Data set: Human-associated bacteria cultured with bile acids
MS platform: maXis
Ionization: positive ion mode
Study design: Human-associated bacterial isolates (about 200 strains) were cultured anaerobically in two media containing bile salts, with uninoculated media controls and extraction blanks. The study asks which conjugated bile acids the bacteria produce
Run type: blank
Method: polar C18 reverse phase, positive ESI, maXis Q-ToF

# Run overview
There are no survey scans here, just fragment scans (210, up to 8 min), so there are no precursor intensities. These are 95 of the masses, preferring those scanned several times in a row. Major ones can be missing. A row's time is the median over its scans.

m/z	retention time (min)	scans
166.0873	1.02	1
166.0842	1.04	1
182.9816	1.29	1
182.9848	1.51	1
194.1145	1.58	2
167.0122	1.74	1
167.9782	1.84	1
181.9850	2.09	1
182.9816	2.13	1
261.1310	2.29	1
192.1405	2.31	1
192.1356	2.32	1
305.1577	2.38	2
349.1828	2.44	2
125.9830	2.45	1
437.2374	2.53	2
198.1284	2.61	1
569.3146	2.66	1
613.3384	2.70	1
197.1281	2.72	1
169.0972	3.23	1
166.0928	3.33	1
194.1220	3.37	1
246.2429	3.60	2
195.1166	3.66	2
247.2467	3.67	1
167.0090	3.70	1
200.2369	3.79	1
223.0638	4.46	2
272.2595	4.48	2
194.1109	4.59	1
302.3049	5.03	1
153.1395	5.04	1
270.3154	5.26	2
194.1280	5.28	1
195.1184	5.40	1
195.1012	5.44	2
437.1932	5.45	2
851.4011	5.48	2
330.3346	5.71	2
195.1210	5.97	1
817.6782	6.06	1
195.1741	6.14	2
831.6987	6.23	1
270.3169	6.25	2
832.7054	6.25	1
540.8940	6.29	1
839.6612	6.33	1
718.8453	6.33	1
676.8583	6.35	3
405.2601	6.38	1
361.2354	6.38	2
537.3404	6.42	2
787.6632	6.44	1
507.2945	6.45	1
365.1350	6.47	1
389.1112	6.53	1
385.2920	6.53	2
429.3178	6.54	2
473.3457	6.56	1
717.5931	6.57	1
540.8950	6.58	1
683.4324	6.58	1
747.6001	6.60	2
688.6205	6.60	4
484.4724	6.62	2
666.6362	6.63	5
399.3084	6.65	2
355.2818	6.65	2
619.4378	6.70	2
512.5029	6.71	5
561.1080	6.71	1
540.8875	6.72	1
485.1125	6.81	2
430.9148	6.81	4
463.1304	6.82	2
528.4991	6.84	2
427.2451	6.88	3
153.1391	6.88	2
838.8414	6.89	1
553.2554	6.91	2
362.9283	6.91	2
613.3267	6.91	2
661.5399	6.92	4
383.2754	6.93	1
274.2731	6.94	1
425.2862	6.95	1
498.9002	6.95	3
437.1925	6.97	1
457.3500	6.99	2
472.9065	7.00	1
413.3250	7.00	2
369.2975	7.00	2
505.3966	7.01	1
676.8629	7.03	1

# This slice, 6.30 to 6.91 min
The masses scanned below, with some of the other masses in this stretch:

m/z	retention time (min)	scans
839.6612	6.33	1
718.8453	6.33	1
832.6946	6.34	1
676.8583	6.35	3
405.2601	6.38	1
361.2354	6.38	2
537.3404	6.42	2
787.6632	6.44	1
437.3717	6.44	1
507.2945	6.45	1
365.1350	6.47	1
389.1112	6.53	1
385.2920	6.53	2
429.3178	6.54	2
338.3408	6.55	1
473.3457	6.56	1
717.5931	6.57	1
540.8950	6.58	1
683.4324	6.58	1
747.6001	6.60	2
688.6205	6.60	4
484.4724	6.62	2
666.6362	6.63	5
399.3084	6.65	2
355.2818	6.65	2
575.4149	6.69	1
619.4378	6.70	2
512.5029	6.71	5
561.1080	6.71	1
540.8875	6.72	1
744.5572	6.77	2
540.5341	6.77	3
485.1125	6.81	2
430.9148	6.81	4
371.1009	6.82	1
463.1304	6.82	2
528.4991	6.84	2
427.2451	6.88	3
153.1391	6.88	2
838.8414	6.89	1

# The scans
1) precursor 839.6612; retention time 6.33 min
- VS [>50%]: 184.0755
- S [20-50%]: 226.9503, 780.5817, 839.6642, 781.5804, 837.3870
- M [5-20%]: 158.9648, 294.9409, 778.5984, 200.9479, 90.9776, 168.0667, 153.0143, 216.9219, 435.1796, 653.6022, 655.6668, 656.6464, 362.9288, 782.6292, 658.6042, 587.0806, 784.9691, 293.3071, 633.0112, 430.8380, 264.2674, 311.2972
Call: Best ion formula, uncertain: C48H92N2O7P+. This scan alone may not settle the call.

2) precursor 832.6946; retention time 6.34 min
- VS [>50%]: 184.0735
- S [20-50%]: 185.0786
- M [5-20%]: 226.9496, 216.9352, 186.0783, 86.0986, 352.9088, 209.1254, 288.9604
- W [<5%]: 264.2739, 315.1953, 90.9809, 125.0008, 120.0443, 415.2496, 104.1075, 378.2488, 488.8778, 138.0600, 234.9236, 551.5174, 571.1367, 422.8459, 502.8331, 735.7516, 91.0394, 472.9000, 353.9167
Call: Best ion formula, uncertain: C47H96N2O7P+. What was isolated is the M+1 isotope of that ion. (p = 0.65)

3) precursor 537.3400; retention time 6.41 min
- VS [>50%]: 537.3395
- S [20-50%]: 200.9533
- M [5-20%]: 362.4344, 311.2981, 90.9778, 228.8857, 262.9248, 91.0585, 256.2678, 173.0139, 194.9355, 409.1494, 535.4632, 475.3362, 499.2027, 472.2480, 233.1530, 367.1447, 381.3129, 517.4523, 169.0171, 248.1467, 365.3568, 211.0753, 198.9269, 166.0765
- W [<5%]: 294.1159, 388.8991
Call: Best ion formula, uncertain: C28H50NaO8+. This scan alone may not settle the call.

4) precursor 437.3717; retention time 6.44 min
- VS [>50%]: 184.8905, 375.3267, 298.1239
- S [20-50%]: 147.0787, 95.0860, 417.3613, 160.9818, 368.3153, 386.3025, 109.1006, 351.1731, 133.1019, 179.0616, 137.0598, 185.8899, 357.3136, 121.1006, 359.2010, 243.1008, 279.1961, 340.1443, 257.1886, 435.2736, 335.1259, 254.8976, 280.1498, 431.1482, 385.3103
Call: Small ions: 133.1019 C10H13+, 121.1006 C9H13+, 109.1006 C8H13+, 95.0860 C7H11+. No formula scored well. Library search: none.

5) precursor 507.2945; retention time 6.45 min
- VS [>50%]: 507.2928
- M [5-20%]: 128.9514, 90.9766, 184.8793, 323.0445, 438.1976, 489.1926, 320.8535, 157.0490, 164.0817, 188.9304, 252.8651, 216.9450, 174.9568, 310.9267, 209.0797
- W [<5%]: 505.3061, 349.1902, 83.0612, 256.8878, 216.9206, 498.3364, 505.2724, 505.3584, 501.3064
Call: Best ion formula, uncertain: C26H44NaO8+. This scan alone may not settle the call.

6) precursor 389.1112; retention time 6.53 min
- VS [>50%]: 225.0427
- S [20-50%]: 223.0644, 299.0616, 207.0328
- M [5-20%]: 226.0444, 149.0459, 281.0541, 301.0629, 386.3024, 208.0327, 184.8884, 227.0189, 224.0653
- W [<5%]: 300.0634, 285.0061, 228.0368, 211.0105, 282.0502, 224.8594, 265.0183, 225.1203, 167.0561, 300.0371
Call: Reads as siloxane background ion. (p = 0.65)

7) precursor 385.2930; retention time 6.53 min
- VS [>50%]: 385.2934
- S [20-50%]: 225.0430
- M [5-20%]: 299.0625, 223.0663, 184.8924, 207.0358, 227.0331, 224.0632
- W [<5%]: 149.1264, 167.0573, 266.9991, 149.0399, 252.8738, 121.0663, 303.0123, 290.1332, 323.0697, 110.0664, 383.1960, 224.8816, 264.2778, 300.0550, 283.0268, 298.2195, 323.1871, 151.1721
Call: Reads as siloxane background ion. This scan alone may not settle the call. (p = 0.93)

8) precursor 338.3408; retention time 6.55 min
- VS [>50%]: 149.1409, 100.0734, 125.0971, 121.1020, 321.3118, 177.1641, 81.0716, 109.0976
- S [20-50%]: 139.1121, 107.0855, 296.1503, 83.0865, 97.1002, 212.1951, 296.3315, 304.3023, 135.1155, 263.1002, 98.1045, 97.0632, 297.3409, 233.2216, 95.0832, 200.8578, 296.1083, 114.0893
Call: Best ion formula, uncertain: C22H44NO+.

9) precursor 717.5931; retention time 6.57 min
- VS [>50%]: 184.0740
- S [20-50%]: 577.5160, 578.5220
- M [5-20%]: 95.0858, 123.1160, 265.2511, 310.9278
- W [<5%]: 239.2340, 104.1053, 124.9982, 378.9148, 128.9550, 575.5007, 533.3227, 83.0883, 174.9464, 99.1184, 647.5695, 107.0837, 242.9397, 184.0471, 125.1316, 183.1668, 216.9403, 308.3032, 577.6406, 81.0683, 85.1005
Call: Level 3: SM 35:1;O2 | C40H81N2O6P | [M+H]+.
Peak formulas, by exact mass:
- m/z 95.0858 C7H11+
- m/z 123.1160 C9H15+
- m/z 124.9982 C4HN2O3+
- m/z 184.0740 C5H15NO4P+
- m/z 265.2511 C18H33O+

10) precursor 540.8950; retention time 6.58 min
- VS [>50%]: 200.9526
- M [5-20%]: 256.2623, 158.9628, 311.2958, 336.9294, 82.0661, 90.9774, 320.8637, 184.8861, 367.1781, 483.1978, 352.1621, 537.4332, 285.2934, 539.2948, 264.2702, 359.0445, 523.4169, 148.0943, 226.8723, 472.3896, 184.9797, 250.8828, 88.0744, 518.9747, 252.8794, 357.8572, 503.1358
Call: Reads as inorganic or metal-containing ion. This scan alone may not settle the call. (p = 0.71)

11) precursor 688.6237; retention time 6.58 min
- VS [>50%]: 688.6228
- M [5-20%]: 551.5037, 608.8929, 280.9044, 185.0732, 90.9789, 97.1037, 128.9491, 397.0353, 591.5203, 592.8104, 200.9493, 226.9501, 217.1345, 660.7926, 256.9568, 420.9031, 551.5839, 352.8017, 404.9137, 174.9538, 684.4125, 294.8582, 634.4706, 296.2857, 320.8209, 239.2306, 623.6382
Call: Best ion formula, uncertain: C42H83NNaO4+. This ion alone may not settle the call.

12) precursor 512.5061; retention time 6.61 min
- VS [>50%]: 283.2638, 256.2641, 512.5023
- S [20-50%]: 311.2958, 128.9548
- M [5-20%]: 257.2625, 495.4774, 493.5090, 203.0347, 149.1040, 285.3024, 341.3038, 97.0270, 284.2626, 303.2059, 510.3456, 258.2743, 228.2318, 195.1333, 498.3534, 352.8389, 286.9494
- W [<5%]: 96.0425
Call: Composition C32H66NO3+; not identified further. (p = 0.94).
Peak formulas, by exact mass:
- m/z 228.2318 C14H30NO+
- m/z 256.2641 C16H34NO+
- m/z 283.2638 C18H35O2+
- m/z 311.2958 C20H39O2+
- m/z 341.3038 C21H41O3+
- m/z 495.4774 C32H63O3+
- m/z 512.5023 C32H66NO3+ (precursor)

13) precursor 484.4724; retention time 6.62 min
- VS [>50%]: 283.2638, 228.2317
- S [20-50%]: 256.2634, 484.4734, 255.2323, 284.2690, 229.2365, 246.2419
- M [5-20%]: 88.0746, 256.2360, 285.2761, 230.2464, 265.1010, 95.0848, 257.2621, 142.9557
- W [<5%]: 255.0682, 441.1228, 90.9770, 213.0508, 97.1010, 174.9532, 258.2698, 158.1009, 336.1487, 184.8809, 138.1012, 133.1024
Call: Best ion formula, uncertain: C30H62NO3+. (p = 0.84).
Peak formulas, by exact mass:
- m/z 95.0848 C7H11+
- m/z 97.1010 C7H13+
- m/z 228.2317 C14H30NO+
- m/z 246.2419 C14H32NO2+
- m/z 255.2323 C16H31O2+
- m/z 256.2634 C16H34NO+
- m/z 283.2638 C18H35O2+
- m/z 484.4734 C30H62NO3+ (precursor)
Ranked candidates for C30H61NO3 [M+H]+:
- CCCCCCCCCCCCCCCC(=O)OCCN(CCO)CCCCCCCCCC (in silico): 0.10
- other: 0.90

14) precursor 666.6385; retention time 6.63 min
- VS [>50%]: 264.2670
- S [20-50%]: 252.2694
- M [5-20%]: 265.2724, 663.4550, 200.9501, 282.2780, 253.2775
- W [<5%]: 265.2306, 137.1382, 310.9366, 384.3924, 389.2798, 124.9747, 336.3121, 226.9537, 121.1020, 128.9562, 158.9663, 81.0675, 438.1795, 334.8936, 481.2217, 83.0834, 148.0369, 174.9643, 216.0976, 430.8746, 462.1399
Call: Likely the lipid Cer 42:1;O3 (C42H83NO4, [M+H]+). This scan alone may not settle the call. (p = 0.71).
Peak formulas, by exact mass:
- m/z 252.2694 C17H34N+
- m/z 264.2670 C18H34N+
- m/z 282.2780 C18H36NO+

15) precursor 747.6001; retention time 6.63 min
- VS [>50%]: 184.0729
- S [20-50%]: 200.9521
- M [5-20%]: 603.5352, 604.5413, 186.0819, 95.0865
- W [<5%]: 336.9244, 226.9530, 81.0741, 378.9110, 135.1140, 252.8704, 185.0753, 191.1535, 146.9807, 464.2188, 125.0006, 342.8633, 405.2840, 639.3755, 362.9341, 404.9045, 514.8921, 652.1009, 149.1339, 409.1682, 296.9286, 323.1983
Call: Tentatively the lipid SM 36:1;O3 (C41H83N2O7P, [M+H]+). (p = 0.62).
Peak formulas, by exact mass:
- m/z 95.0865 C7H11+
- m/z 184.0729 C5H15NO4P+
- m/z 604.5413 C35H75NO4P+

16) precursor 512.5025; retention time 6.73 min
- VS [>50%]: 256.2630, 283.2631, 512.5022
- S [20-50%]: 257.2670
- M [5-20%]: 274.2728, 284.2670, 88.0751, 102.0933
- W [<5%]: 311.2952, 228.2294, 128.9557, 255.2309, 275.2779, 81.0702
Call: Composition C32H66NO3+; not identified further. (p = 0.99).
Peak formulas, by exact mass:
- m/z 88.0751 C4H10NO+
- m/z 256.2630 C16H34NO+
- m/z 274.2728 C16H36NO2+
- m/z 283.2631 C18H35O2+
- m/z 311.2952 C20H39O2+
- m/z 512.5022 C32H66NO3+ (precursor)

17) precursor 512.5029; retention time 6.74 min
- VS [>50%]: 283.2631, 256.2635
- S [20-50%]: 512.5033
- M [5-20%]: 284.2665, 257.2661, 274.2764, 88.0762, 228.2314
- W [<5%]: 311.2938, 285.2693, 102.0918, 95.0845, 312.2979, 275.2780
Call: Composition C32H66NO3+; not identified further. (p = 0.99).
Peak formulas, by exact mass:
- m/z 88.0762 C4H10NO+
- m/z 228.2314 C14H30NO+
- m/z 256.2635 C16H34NO+
- m/z 283.2631 C18H35O2+
- m/z 311.2938 C20H39O2+
- m/z 512.5033 C32H66NO3+ (precursor)

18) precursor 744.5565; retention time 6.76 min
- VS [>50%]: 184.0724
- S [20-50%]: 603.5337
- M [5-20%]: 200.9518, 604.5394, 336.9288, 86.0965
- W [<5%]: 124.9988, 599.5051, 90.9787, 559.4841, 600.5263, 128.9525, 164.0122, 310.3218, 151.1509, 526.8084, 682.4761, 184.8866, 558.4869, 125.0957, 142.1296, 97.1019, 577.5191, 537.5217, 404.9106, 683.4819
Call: Composition C41H79NO8P+; not identified further. (p = 0.95). Likely class: Glycerophospholipids.
Peak formulas, by exact mass:
- m/z 86.0965 C5H12N+
- m/z 124.9988 C2H6O4P+
- m/z 184.0724 C5H15NO4P+
- m/z 599.5051 C39H67O4+
- m/z 603.5337 C39H71O4+
- m/z 604.5394 C35H75NO4P+

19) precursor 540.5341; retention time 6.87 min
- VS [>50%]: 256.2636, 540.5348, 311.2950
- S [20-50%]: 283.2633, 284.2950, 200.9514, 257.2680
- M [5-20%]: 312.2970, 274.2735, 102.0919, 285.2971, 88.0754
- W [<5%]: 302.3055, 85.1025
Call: Composition C34H70NO3+; not identified further. (p = 0.99).
Peak formulas, by exact mass:
- m/z 88.0754 C4H10NO+
- m/z 102.0919 C5H12NO+
- m/z 256.2636 C16H34NO+
- m/z 274.2735 C16H36NO2+
- m/z 283.2633 C18H35O2+
- m/z 284.2950 C18H38NO+
- m/z 311.2950 C20H39O2+
- m/z 540.5348 C34H70NO3+ (precursor)

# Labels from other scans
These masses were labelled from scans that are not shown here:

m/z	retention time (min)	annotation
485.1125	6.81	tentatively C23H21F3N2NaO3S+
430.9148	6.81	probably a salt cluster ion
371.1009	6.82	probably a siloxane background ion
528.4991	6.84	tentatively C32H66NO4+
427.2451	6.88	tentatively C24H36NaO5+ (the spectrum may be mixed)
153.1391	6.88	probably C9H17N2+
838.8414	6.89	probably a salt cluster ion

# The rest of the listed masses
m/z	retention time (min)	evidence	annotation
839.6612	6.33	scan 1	tentatively C48H92N2O7P+
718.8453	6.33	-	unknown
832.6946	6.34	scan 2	perhaps an isotope peak of C47H96N2O7P+
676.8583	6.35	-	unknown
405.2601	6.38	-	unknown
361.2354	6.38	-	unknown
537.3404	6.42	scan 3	tentatively C28H50NaO8+
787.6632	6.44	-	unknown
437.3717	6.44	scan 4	unknown
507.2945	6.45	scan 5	tentatively C26H44NaO8+
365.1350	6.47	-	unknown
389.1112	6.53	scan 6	probably a siloxane background ion
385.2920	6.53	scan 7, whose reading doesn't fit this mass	unknown
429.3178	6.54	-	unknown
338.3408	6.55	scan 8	tentatively C22H44NO+
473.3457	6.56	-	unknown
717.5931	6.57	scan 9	SM 35:1;O2, C40H81N2O6P [M+H]+
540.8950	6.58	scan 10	probably an inorganic or metal-containing ion
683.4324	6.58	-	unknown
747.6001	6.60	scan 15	tentatively SM 36:1;O3, C41H83N2O7P [M+H]+
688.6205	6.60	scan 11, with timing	probably [M+Na]+ of the molecule that gives 666.6362 (likely Cer 42:1;O3)
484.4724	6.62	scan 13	tentatively C30H62NO3+
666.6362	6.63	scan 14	likely Cer 42:1;O3, C42H83NO4 [M+H]+
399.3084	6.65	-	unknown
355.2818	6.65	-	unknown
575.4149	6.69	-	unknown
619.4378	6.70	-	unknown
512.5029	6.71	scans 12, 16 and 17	C32H66NO3+
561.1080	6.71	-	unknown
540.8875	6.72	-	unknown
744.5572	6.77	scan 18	C41H79NO8P+
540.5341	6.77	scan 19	C34H70NO3+
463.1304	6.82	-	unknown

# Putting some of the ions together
- At 6.63 min, 2 masses probably come from one molecule, likely Cer 42:1;O3 (C42H83NO4): 666.6362 [M+H]+ and 688.6205 [M+Na]+.